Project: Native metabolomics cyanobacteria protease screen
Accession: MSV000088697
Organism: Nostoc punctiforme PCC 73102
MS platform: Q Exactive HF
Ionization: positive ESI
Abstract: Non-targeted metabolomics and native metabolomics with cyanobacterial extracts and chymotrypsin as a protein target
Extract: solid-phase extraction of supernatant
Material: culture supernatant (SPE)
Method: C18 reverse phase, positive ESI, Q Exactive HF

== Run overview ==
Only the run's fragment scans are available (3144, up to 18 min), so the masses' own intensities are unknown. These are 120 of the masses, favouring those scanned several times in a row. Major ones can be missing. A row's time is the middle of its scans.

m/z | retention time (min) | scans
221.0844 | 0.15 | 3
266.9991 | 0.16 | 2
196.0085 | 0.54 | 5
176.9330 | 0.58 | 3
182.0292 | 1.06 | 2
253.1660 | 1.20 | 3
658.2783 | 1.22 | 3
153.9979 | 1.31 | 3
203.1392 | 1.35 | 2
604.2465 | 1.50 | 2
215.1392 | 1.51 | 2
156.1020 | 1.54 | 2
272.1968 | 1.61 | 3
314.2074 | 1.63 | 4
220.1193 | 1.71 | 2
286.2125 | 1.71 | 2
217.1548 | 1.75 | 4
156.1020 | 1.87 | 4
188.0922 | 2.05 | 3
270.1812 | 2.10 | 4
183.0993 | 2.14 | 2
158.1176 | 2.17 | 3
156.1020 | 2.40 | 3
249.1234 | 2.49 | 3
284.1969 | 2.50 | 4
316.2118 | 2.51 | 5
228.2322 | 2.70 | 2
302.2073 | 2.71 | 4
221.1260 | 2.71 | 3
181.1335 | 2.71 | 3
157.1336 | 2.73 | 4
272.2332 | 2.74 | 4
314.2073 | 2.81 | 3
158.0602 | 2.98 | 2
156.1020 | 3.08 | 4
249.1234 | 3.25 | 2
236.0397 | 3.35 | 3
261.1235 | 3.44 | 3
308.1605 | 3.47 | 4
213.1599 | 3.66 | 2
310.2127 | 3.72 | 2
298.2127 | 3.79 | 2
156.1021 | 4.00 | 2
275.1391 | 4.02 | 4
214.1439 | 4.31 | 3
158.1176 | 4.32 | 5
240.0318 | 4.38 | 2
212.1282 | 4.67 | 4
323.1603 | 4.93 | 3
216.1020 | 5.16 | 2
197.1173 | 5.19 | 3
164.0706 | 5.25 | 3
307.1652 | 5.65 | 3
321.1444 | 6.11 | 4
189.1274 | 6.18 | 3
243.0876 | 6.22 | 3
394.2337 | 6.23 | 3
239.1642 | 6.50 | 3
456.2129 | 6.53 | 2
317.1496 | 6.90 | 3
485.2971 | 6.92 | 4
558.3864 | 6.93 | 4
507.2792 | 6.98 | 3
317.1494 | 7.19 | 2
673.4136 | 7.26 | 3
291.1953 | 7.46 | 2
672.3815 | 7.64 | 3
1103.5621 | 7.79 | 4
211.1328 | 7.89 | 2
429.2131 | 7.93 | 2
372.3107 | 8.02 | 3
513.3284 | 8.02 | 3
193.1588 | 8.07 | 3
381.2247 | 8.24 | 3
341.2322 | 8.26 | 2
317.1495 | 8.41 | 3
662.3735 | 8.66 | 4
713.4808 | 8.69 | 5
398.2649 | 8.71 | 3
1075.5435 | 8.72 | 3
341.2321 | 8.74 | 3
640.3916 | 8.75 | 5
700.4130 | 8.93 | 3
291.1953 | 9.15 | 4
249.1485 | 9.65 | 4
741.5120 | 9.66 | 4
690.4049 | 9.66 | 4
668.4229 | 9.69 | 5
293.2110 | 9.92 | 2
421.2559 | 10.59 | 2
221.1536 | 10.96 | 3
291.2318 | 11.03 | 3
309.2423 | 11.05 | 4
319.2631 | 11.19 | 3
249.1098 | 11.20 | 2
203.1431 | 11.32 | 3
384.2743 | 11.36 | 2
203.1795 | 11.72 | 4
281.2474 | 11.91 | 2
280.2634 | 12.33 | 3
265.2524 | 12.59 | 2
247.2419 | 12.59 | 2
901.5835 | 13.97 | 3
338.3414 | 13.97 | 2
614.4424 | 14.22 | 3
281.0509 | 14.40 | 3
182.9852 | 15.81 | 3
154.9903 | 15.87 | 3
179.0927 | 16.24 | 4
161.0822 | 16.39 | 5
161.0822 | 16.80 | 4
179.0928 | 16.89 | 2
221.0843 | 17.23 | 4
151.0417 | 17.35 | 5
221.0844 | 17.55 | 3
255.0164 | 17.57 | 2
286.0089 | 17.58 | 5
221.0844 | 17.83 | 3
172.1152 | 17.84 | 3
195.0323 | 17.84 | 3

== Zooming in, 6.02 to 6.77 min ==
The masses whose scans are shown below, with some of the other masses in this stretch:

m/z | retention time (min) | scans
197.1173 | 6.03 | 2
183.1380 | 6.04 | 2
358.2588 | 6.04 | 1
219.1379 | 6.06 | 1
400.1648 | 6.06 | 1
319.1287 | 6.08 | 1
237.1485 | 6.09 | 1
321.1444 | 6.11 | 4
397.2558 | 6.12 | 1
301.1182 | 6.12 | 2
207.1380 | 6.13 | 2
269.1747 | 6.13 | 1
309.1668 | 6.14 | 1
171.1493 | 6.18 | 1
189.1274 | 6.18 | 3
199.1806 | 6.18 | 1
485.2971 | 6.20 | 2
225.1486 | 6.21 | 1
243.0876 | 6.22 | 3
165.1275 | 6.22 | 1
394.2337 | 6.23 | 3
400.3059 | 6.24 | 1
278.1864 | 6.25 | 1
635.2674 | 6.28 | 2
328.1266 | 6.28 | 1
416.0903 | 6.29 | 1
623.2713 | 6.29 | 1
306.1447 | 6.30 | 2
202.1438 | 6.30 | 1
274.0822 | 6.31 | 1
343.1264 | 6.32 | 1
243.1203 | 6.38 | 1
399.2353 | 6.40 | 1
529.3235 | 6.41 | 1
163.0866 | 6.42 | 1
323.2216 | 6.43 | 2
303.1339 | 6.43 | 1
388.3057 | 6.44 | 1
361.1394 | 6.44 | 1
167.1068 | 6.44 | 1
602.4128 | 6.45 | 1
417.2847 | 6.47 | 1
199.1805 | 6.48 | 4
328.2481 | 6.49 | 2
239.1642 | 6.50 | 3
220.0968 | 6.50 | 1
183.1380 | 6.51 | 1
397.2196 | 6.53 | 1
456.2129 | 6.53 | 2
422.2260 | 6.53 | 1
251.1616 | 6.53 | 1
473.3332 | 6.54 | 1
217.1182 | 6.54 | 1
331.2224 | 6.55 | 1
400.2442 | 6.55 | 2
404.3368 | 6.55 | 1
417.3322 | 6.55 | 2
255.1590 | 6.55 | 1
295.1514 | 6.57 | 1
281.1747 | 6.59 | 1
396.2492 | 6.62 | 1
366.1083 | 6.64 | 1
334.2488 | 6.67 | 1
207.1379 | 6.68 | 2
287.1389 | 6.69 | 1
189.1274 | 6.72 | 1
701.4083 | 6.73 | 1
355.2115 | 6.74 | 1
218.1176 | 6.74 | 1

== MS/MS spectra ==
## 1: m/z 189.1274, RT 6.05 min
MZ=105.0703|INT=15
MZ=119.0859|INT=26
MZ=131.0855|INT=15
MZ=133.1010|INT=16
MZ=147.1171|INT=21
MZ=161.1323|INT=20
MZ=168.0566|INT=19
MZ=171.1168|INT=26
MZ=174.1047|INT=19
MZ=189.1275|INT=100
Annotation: The ion is C13H17O+. (p = 1.00).
Peaks:
- 105.0703 C8H9+
- 119.0859 C9H11+
- 131.0855 C10H11+
- 133.1010 C10H13+
- 147.1171 C11H15+
- 161.1323 C12H17+
- 171.1168 C13H15+
- 174.1047 C12H14O+•
- 189.1275 C13H17O+ (precursor)

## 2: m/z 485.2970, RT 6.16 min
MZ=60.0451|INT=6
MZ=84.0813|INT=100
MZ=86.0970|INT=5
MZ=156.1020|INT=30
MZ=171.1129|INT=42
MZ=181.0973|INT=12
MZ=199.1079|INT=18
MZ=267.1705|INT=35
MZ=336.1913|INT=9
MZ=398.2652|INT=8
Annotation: By mass alone: 171.1129 C8H15N2O2+, 156.1020 C8H14NO2+, 84.0813 C5H10N+. Tentative formulas, best first: C23H41N4O7+ 0.12.

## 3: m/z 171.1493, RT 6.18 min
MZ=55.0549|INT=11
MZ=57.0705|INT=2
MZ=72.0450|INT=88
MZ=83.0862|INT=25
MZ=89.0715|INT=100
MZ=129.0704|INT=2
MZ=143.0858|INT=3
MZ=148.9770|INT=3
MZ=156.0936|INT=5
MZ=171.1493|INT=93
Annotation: Ion C9H19N2O+, likely [M+H]+ of C9H18N2O; structure open. (p = 0.90).
Peaks:
- 55.0549 C4H7+
- 72.0450 C3H6NO+
- 83.0862 C6H11+
- 89.0715 C3H9N2O+
- 171.1493 C9H19N2O+ (precursor)
Structure candidates for C9H18N2O [M+H]+, most likely first:
- 3-Cyclohexyl-1,1-dimethylurea, CN(C)C(=O)NC1CCCCC1 (0.28)
- other (0.72)

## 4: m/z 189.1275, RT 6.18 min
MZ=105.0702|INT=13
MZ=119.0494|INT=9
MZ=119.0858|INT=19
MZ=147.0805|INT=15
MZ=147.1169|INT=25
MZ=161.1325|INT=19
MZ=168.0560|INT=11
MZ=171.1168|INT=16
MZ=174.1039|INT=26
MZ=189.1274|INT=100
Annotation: The ion is C13H17O+. (p = 1.00).
Peaks:
- 105.0702 C8H9+
- 119.0494 C8H7O+
- 119.0858 C9H11+
- 147.0805 C10H11O+
- 147.1169 C11H15+
- 161.1325 C12H17+
- 171.1168 C13H15+
- 174.1039 C12H14O+•
- 189.1274 C13H17O+ (precursor)

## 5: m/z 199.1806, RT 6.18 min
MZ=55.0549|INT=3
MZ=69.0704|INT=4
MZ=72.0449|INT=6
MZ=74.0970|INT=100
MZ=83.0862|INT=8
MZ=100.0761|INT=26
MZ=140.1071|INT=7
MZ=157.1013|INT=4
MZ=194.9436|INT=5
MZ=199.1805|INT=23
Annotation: Ion C11H23N2O+, likely [M+H]+ of C11H22N2O; structure open. (p = 0.95). Class: Organic carbonic acids and derivatives.
Peaks:
- 72.0449 C3H6NO+
- 74.0970 C4H12N+
- 83.0862 C6H11+
- 100.0761 C5H10NO+
- 140.1071 C8H14NO+
- 199.1805 C11H23N2O+ (precursor)
Structure candidates for C11H22N2O [M+H]+, most likely first:
- 3-cyclohexyl-1,1-diethylurea, CCN(CC)C(=O)NC1CCCCC1 (0.20)
- other (0.80)

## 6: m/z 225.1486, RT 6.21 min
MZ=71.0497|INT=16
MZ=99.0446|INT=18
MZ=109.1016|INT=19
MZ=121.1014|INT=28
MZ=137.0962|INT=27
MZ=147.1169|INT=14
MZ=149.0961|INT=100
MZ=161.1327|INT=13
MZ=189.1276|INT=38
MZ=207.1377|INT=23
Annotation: Ion C13H21O3+, likely [M+H]+ of C13H20O3; structure open. (p = 0.86).
Peaks:
- 71.0497 C4H7O+
- 99.0446 C5H7O2+
- 109.1016 C8H13+
- 121.1014 C9H13+
- 137.0962 C9H13O+
- 147.1169 C11H15+
- 149.0961 C10H13O+
- 161.1327 C12H17+
- 189.1276 C13H17O+
- 207.1377 C13H19O2+

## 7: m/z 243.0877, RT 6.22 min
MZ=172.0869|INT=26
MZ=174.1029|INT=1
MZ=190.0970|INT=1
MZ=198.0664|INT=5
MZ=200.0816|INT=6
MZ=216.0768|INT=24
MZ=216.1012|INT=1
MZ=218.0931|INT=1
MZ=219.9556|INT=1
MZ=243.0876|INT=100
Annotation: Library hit: lumichrome; C12H10N4O2; [M+H]+; Cc1cc2nc3nc(O)nc(O)c3nc2cc1C. No standard was run, so an isomer is possible. Class: Pteridines and derivatives.
Peaks:
- 172.0869 C10H10N3+
- 198.0664 C11H8N3O+
- 200.0816 C11H10N3O+
- 216.0768 C11H10N3O2+
- 243.0876 C12H11N4O2+ (precursor)

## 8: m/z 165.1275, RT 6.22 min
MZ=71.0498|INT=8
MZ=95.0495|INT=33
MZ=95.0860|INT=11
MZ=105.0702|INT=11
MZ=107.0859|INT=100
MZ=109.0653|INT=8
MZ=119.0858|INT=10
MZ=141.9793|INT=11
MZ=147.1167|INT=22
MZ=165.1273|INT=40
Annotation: The ion is C11H17O+. (p = 1.00).
Peaks:
- 71.0498 C4H7O+
- 95.0495 C6H7O+
- 95.0860 C7H11+
- 105.0702 C8H9+
- 107.0859 C8H11+
- 109.0653 C7H9O+
- 119.0858 C9H11+
- 147.1167 C11H15+
- 165.1273 C11H17O+ (precursor)

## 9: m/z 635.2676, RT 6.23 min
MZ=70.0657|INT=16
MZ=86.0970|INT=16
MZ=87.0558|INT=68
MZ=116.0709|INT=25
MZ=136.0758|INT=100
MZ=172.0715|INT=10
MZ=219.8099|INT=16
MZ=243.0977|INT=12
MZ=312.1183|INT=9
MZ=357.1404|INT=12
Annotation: Tentative formulas, best first: C28H38F2N8O5P+ 0.86. Top candidate: [M+H]+ of C28H37F2N8O5P. Under C28H38F2N8O5P+: peaks explained: 116.0709 C5H10NO2+, 87.0558 C3H7N2O+, 86.0970 C5H12N+, 70.0657 C4H8N+.

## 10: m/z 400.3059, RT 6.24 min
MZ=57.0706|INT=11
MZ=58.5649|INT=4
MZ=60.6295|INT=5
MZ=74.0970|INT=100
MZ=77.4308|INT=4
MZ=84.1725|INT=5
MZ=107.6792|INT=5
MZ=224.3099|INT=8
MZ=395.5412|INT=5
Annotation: Ion formula probably C22H42NO5+. (p = 0.75).
Peaks:
- 57.0706 C4H9+
- 74.0970 C4H12N+

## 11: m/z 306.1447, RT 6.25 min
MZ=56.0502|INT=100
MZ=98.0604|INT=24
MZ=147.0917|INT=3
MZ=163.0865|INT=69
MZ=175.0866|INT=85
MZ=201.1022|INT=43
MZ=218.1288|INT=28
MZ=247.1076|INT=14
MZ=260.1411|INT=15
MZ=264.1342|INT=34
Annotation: Ion C15H20N3O4+, likely [M+H]+ of C15H19N3O4; structure open. (p = 0.95). Class: Carboxylic acids and derivatives.
Peaks:
- 56.0502 C3H6N+
- 98.0604 C5H8NO+
- 163.0865 C9H11N2O+
- 175.0866 C10H11N2O+
- 201.1022 C12H13N2O+
- 218.1288 C12H16N3O+
- 247.1076 C13H15N2O3+
- 264.1342 C13H18N3O3+

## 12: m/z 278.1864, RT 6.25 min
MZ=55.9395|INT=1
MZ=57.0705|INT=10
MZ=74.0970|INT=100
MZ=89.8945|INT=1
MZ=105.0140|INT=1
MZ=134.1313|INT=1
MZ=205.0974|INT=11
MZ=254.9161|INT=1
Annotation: Ion C15H24N3O2+, likely [M+H]+ of C15H23N3O2; structure open. (p = 0.78). Class: Benzene and substituted derivatives.
Peaks:
- 57.0705 C4H9+
- 74.0970 C4H12N+
- 205.0974 C11H13N2O2+

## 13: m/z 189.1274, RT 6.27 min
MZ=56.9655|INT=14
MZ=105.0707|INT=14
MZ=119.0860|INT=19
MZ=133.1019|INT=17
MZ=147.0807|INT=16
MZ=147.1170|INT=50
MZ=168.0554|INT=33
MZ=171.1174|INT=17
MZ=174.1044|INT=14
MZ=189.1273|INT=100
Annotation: Elutes with scan 6, and the two masses fit one molecule, C13H20O3, as [M+H]+ there and [M+H-2H2O]+ here. So this ion is probably C13H17O+.
Peaks:
- 105.0707 C8H9+
- 119.0860 C9H11+
- 133.1019 C10H13+
- 147.0807 C10H11O+
- 147.1170 C11H15+
- 171.1174 C13H15+
- 174.1044 C12H14O+•
- 189.1273 C13H17O+ (precursor)

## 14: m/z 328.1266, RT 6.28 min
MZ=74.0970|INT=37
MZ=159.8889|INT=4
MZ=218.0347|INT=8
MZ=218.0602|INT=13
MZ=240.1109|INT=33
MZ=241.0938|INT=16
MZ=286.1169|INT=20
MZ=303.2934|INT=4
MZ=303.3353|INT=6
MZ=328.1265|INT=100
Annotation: Elutes with scan 11, and together they fit one molecule, C15H19N3O4, as [M+H]+ there and [M+Na]+ here. That would make the ion C15H19N3NaO4+.
Peaks:
- 74.0970 C4H12N+
- 240.1109 C12H15N3NaO+
- 286.1169 C13H17N3NaO3+
- 328.1265 C15H19N3NaO4+ (precursor)

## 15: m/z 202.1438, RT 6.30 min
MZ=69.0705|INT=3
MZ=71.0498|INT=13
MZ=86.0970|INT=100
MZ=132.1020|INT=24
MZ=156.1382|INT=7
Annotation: Ion C10H20NO3+, likely [M+H]+ of C10H19NO3; structure open. (p = 1.00). Class: Carboxylic acids and derivatives.
Peaks:
- 71.0498 C4H7O+
- 86.0970 C5H12N+
- 132.1020 C6H14NO2+
- 156.1382 C9H18NO+

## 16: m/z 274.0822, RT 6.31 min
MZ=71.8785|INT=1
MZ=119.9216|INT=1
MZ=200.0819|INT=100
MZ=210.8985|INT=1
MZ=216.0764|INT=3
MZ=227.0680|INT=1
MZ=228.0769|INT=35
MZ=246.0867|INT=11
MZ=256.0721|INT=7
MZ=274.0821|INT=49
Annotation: Ion C13H12N3O4+, likely [M+H]+ of C13H11N3O4; structure open. (p = 0.96).
Peaks:
- 200.0819 C11H10N3O+
- 228.0769 C12H10N3O2+
- 256.0721 C13H10N3O3+
- 274.0821 C13H12N3O4+ (precursor)

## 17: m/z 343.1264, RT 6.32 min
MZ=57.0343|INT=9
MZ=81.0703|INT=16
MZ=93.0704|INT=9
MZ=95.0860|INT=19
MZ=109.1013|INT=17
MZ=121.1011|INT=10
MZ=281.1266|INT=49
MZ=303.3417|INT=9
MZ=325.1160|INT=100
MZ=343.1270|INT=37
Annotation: The ion is C16H20N2NaO5+. Another ion of the same compound would help confirm this. (p = 0.98).
Peaks:
- 57.0343 C3H5O+
- 81.0703 C6H9+
- 93.0704 C7H9+
- 95.0860 C7H11+
- 109.1013 C8H13+
- 121.1011 C9H13+
- 281.1266 C15H18N2NaO2+
- 325.1160 C16H18N2NaO4+
- 343.1270 C16H20N2NaO5+ (precursor)

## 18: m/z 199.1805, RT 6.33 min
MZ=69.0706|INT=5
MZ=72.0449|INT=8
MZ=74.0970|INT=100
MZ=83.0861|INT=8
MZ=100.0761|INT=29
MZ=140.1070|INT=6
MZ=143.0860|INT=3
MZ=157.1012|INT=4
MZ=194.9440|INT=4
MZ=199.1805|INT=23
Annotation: Ion C11H23N2O+, likely [M+H]+ of C11H22N2O; structure open. (p = 0.95). Class: Organic carbonic acids and derivatives.
Peaks:
- 69.0706 C5H9+
- 72.0449 C3H6NO+
- 74.0970 C4H12N+
- 83.0861 C6H11+
- 100.0761 C5H10NO+
- 140.1070 C8H14NO+
- 199.1805 C11H23N2O+ (precursor)
Structure candidates for C11H22N2O [M+H]+, most likely first:
- 3-cyclohexyl-1,1-diethylurea, CCN(CC)C(=O)NC1CCCCC1 (0.20)
- other (0.80)

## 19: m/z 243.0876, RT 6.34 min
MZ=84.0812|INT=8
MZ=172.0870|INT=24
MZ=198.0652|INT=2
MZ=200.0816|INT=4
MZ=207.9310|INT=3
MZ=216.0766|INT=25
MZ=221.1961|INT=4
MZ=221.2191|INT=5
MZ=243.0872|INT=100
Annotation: lumichrome, Cc1cc2nc3[nH]c(=O)[nH]c(=O)c3nc2cc1C; C12H10N4O2, [M+H]+. No standard was run. (p = 0.91). Class: Pteridines and derivatives.
Peaks:
- 172.0870 C10H10N3+
- 200.0816 C11H10N3O+
- 216.0766 C11H10N3O2+
- 243.0872 C12H11N4O2+ (precursor)
Structure candidates for C12H10N4O2 [M+H]+, most likely first:
- lumichrome, Cc1cc2nc3[nH]c(=O)[nH]c(=O)c3nc2cc1C (0.91)
- other (0.09)

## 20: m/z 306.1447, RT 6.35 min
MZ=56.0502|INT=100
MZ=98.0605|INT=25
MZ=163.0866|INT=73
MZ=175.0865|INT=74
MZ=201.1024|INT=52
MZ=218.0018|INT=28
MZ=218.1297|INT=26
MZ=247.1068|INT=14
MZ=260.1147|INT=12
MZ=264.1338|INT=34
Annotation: Ion C15H20N3O4+, likely [M+H]+ of C15H19N3O4; structure open. (p = 0.94). Class: Carboxylic acids and derivatives.
Peaks:
- 56.0502 C3H6N+
- 98.0605 C5H8NO+
- 163.0866 C9H11N2O+
- 175.0865 C10H11N2O+
- 201.1024 C12H13N2O+
- 218.1297 C12H16N3O+

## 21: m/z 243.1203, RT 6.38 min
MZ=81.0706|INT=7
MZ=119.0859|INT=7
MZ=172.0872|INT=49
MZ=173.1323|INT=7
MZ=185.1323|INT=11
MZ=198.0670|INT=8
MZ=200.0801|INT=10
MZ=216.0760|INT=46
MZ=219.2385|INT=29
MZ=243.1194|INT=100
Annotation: By mass alone: 119.0859 C9H11+.

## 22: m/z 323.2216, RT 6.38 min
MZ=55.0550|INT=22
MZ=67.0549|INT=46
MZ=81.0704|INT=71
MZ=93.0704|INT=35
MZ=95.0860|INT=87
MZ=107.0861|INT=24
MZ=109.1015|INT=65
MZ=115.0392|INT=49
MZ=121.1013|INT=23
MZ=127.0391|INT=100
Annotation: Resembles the [M+H-H2O]+ spectrum of FA 18:3;O2 (m/z 293.2111); the precursor differs by +CH2O. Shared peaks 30, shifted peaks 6. Ion formula C19H31O4+. The scaffold is a hypothesis.
Peaks:
- 55.0550 C4H7+
- 67.0549 C5H7+
- 81.0704 C6H9+
- 93.0704 C7H9+
- 95.0860 C7H11+
- 107.0861 C8H11+
- 109.1015 C8H13+
- 121.1013 C9H13+

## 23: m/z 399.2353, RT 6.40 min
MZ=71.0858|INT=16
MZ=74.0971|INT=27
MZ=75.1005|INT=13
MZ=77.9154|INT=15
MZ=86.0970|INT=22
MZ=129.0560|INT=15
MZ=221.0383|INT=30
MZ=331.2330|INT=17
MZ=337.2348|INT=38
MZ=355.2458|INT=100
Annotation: Precursor loses CO2 to 355.2458. By mass alone: 86.0970 C5H12N+, 74.0971 C4H12N+, 71.0858 C5H11+.

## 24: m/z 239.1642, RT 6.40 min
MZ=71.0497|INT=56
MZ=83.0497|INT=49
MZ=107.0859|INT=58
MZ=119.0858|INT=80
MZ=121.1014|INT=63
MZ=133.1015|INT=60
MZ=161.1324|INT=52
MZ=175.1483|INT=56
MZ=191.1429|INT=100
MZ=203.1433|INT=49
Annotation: Ion C14H23O3+, likely [M+H]+ of C14H22O3; structure open. (p = 0.75).
Peaks:
- 71.0497 C4H7O+
- 83.0497 C5H7O+
- 107.0859 C8H11+
- 119.0858 C9H11+
- 121.1014 C9H13+
- 133.1015 C10H13+
- 161.1324 C12H17+
- 175.1483 C13H19+
- 191.1429 C13H19O+
- 203.1433 C14H19O+

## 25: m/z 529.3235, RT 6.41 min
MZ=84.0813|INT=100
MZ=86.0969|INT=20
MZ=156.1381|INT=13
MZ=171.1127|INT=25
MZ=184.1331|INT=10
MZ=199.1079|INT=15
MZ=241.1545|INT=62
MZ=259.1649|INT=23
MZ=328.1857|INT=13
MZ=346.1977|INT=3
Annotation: By mass alone: 86.0969 C5H12N+, 84.0813 C5H10N+.

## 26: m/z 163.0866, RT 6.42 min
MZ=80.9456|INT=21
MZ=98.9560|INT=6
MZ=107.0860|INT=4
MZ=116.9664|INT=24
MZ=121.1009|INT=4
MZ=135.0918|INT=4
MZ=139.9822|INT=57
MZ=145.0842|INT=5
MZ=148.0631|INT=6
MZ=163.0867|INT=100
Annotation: Ion formula probably C9H11N2O+. Much of the strong signal is not assigned to this ion.

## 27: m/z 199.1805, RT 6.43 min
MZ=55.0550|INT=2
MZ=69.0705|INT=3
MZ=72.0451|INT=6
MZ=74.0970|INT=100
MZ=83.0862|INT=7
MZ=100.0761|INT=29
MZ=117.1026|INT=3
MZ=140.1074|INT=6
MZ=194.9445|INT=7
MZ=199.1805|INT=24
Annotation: Ion C11H23N2O+, likely [M+H]+ of C11H22N2O; structure open. (p = 0.95). Class: Organic carbonic acids and derivatives.
Peaks:
- 72.0451 C3H6NO+
- 74.0970 C4H12N+
- 83.0862 C6H11+
- 100.0761 C5H10NO+
- 140.1074 C8H14NO+
- 199.1805 C11H23N2O+ (precursor)
Structure candidates for C11H22N2O [M+H]+, most likely first:
- 3-cyclohexyl-1,1-diethylurea, CCN(CC)C(=O)NC1CCCCC1 (0.20)
- other (0.80)

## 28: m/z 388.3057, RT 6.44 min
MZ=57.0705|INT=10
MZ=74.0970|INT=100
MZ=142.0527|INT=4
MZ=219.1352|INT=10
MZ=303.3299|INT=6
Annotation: The ion is C21H42NO5+. (p = 0.92).
Peaks:
- 57.0705 C4H9+
- 74.0970 C4H12N+

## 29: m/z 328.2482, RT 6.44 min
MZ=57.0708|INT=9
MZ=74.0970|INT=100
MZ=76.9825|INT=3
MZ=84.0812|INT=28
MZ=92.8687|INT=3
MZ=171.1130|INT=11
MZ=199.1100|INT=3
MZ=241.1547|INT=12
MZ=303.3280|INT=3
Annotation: The ion is C18H34NO4+. (p = 0.92).
Peaks:
- 57.0708 C4H9+
- 74.0970 C4H12N+
- 84.0812 C5H10N+

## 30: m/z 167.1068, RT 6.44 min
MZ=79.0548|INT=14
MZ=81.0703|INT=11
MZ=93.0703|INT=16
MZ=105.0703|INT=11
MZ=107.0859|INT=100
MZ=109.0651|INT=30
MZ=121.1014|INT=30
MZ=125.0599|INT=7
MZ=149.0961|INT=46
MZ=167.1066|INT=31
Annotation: The ion is C10H15O2+. (p = 1.00).
Peaks:
- 79.0548 C6H7+
- 81.0703 C6H9+
- 93.0703 C7H9+
- 105.0703 C8H9+
- 107.0859 C8H11+
- 109.0651 C7H9O+
- 121.1014 C9H13+
- 125.0599 C7H9O2+
- 149.0961 C10H13O+
- 167.1066 C10H15O2+ (precursor)

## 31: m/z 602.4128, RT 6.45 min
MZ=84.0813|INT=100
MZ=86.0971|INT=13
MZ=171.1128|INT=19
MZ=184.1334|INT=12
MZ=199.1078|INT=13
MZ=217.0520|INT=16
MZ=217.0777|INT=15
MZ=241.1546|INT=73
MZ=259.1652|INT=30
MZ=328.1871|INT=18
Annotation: By mass alone: 171.1128 C8H15N2O2+, 86.0971 C5H12N+, 84.0813 C5H10N+. Tentative formulas, best first: C29H56N5O8+ 0.14.

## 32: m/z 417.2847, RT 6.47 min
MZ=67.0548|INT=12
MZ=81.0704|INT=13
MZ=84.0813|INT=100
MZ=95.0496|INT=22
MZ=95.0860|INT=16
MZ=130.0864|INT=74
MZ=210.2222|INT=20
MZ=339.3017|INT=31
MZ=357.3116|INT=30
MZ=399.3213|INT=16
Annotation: By mass alone: 130.0864 C6H12NO2+, 95.0860 C7H11+, 95.0496 C6H7O+, 84.0813 C5H10N+, 81.0704 C6H9+, 67.0548 C5H7+.

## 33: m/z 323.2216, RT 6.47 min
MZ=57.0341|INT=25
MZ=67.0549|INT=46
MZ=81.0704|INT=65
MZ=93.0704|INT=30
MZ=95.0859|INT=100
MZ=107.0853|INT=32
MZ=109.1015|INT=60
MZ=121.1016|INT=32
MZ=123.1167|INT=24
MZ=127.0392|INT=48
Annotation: The ion is C19H31O4+. (p = 0.99).
Peaks:
- 57.0341 C3H5O+
- 67.0549 C5H7+
- 81.0704 C6H9+
- 93.0704 C7H9+
- 95.0859 C7H11+
- 107.0853 C8H11+
- 109.1015 C8H13+
- 121.1016 C9H13+
- 123.1167 C9H15+
- 127.0392 C6H7O3+

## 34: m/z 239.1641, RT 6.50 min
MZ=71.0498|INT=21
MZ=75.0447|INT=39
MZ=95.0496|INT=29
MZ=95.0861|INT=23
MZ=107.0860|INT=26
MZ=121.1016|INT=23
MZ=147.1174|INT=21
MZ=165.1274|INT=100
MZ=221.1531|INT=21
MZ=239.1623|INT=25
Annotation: The ion is C14H23O3+. (p = 0.98).
Peaks:
- 71.0498 C4H7O+
- 75.0447 C3H7O2+
- 95.0496 C6H7O+
- 95.0861 C7H11+
- 107.0860 C8H11+
- 121.1016 C9H13+
- 147.1174 C11H15+
- 165.1274 C11H17O+
- 239.1623 C14H23O3+ (precursor)

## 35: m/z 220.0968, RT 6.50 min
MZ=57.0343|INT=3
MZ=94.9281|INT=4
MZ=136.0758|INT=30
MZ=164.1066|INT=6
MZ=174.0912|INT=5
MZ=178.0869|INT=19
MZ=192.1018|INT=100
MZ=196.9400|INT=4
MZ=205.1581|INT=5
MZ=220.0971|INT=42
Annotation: The ion is C12H14NO3+. (p = 0.99).
Peaks:
- 136.0758 C8H10NO+
- 164.1066 C10H14NO+
- 174.0912 C11H12NO+
- 178.0869 C10H12NO2+
- 192.1018 C11H14NO2+
- 220.0971 C12H14NO3+ (precursor)

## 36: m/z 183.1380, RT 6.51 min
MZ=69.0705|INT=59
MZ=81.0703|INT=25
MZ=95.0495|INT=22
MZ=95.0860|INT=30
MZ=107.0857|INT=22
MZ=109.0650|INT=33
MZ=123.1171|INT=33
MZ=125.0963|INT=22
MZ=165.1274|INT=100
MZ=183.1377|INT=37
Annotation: The ion is C11H19O2+. Another ion of the same compound would help confirm this. (p = 0.97).
Peaks:
- 69.0705 C5H9+
- 81.0703 C6H9+
- 95.0495 C6H7O+
- 95.0860 C7H11+
- 107.0857 C8H11+
- 109.0650 C7H9O+
- 123.1171 C9H15+
- 125.0963 C8H13O+
- 165.1274 C11H17O+
- 183.1377 C11H19O2+ (precursor)

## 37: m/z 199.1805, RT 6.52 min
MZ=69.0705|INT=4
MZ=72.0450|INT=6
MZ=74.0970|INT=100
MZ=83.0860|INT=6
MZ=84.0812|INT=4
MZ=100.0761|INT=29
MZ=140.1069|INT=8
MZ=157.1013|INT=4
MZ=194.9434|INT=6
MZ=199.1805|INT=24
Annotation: Ion C11H23N2O+, likely [M+H]+ of C11H22N2O; structure open. (p = 0.94). Class: Organic carbonic acids and derivatives.
Peaks:
- 72.0450 C3H6NO+
- 74.0970 C4H12N+
- 83.0860 C6H11+
- 100.0761 C5H10NO+
- 140.1069 C8H14NO+
- 199.1805 C11H23N2O+ (precursor)
Structure candidates for C11H22N2O [M+H]+, most likely first:
- 3-cyclohexyl-1,1-diethylurea, CCN(CC)C(=O)NC1CCCCC1 (0.20)
- other (0.80)

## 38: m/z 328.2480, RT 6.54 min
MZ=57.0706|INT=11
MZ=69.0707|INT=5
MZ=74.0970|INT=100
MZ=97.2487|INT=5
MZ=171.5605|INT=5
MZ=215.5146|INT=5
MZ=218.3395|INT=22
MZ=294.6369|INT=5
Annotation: Ion formula probably C18H34NO4+. (p = 0.89).
Peaks:
- 57.0706 C4H9+
- 69.0707 C5H9+
- 74.0970 C4H12N+

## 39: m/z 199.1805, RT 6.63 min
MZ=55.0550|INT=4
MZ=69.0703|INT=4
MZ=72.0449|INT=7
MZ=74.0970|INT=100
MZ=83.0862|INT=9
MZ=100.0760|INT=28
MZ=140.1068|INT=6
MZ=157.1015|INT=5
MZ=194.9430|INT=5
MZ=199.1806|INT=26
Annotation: Ion C11H23N2O+, likely [M+H]+ of C11H22N2O; structure open. (p = 0.94). Class: Organic carbonic acids and derivatives.
Peaks:
- 72.0449 C3H6NO+
- 74.0970 C4H12N+
- 83.0862 C6H11+
- 100.0760 C5H10NO+
- 140.1068 C8H14NO+
- 199.1806 C11H23N2O+ (precursor)
Structure candidates for C11H22N2O [M+H]+, most likely first:
- 3-cyclohexyl-1,1-diethylurea, CCN(CC)C(=O)NC1CCCCC1 (0.20)
- other (0.80)

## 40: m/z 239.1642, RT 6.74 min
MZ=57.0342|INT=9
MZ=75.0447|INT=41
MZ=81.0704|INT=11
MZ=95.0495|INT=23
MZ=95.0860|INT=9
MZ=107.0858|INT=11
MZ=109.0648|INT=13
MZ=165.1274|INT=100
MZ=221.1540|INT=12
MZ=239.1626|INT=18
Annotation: The ion is C14H23O3+. (p = 0.99).
Peaks:
- 57.0342 C3H5O+
- 75.0447 C3H7O2+
- 81.0704 C6H9+
- 95.0495 C6H7O+
- 95.0860 C7H11+
- 107.0858 C8H11+
- 109.0648 C7H9O+
- 165.1274 C11H17O+
- 221.1540 C14H21O2+
- 239.1626 C14H23O3+ (precursor)

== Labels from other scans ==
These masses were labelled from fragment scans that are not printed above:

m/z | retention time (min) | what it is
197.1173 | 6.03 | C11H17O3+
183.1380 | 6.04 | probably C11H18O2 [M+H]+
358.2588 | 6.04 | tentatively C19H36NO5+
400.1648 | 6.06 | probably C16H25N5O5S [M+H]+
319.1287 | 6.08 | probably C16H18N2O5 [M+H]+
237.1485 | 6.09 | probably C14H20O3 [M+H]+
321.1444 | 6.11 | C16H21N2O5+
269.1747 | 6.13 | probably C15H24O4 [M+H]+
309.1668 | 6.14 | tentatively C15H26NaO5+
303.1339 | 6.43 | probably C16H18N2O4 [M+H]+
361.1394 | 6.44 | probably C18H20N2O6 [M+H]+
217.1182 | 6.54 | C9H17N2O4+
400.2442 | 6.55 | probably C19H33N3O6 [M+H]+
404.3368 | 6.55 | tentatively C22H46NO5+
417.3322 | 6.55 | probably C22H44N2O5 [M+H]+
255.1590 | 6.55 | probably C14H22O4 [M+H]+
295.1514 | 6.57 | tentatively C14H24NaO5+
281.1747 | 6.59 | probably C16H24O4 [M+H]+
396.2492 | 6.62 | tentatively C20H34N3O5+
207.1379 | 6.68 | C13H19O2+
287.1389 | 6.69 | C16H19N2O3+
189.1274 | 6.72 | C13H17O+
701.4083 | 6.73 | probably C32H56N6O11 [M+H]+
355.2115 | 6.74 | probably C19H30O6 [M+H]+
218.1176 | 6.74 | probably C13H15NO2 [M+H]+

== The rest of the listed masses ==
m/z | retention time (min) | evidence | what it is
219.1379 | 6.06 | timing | probably [M+H-H2O]+ of the molecule that gives 237.1485 (C14H20O3)
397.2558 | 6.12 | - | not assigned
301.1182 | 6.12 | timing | probably [M+H-H2O]+ of the molecule that gives 319.1287 (C16H18N2O5)
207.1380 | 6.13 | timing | probably [M+H-H2O]+ of the molecule that gives 225.1486 (C13H20O3)
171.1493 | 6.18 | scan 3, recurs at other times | probably C9H18N2O [M+H]+ (perhaps background, or a peak's tail)
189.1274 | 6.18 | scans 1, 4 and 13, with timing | probably [M+H-2H2O]+ of the molecule that gives 225.1486 (C13H20O3)
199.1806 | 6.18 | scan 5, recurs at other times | probably C11H22N2O [M+H]+ (perhaps background, or a peak's tail)
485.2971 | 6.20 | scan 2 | not assigned
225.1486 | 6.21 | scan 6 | probably C13H20O3 [M+H]+
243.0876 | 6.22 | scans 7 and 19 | putatively lumichrome, C12H10N4O2 [M+H]+
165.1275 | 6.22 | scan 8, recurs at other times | C11H17O+ (perhaps background, or a peak's tail)
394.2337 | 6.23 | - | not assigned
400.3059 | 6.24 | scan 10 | tentatively C22H42NO5+
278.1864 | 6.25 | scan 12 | probably C15H23N3O2 [M+H]+
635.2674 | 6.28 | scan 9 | not assigned
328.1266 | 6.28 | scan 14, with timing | probably [M+Na]+ of the molecule that gives 306.1447 (C15H19N3O4)
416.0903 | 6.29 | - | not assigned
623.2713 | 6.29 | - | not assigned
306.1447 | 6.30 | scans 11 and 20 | probably C15H19N3O4 [M+H]+
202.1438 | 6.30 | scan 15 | probably C10H19NO3 [M+H]+
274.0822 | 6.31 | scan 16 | probably C13H11N3O4 [M+H]+
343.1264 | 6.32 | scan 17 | probably C16H20N2NaO5+
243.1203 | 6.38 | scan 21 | not assigned
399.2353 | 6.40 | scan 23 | not assigned
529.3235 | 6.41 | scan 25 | not assigned
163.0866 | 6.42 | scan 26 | tentatively C9H11N2O+ (the spectrum may be mixed)
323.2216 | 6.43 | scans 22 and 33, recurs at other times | C19H31O4+ (perhaps background, or a peak's tail)
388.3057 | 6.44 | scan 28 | C21H42NO5+
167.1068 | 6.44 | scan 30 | C10H15O2+
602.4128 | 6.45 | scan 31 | not assigned
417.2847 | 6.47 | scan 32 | not assigned
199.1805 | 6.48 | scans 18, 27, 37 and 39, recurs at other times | probably C11H22N2O [M+H]+ (perhaps background, or a peak's tail)
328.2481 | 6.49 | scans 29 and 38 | C18H34NO4+
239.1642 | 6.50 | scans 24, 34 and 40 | probably C14H22O3 [M+H]+
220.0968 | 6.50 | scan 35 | C12H14NO3+
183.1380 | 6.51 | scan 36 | probably C11H19O2+
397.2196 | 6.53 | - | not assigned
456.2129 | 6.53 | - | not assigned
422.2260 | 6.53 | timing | probably [M+Na]+ of the molecule that gives 400.2442 (C19H33N3O6)
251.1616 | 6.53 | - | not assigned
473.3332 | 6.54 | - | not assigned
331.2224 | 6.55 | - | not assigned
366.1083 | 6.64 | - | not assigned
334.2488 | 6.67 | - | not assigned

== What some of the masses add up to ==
- At 6.08 min, 2 masses probably come from one molecule, C16H18N2O5: 319.1287 [M+H]+ and 301.1182 [M+H-H2O]+.
- At 6.09 min, 2 masses probably come from one molecule, C14H20O3: 237.1485 [M+H]+ and 219.1379 [M+H-H2O]+.
- At 6.21 min, 3 masses probably come from one molecule, C13H20O3: 225.1486 [M+H]+, 207.1380 [M+H-H2O]+ and 189.1274 [M+H-2H2O]+.
- At 6.30 min, 2 masses probably come from one molecule, C15H19N3O4: 306.1447 [M+H]+ and 328.1266 [M+Na]+.
- At 6.55 min, 2 masses probably come from one molecule, C19H33N3O6: 400.2442 [M+H]+ and 422.2260 [M+Na]+.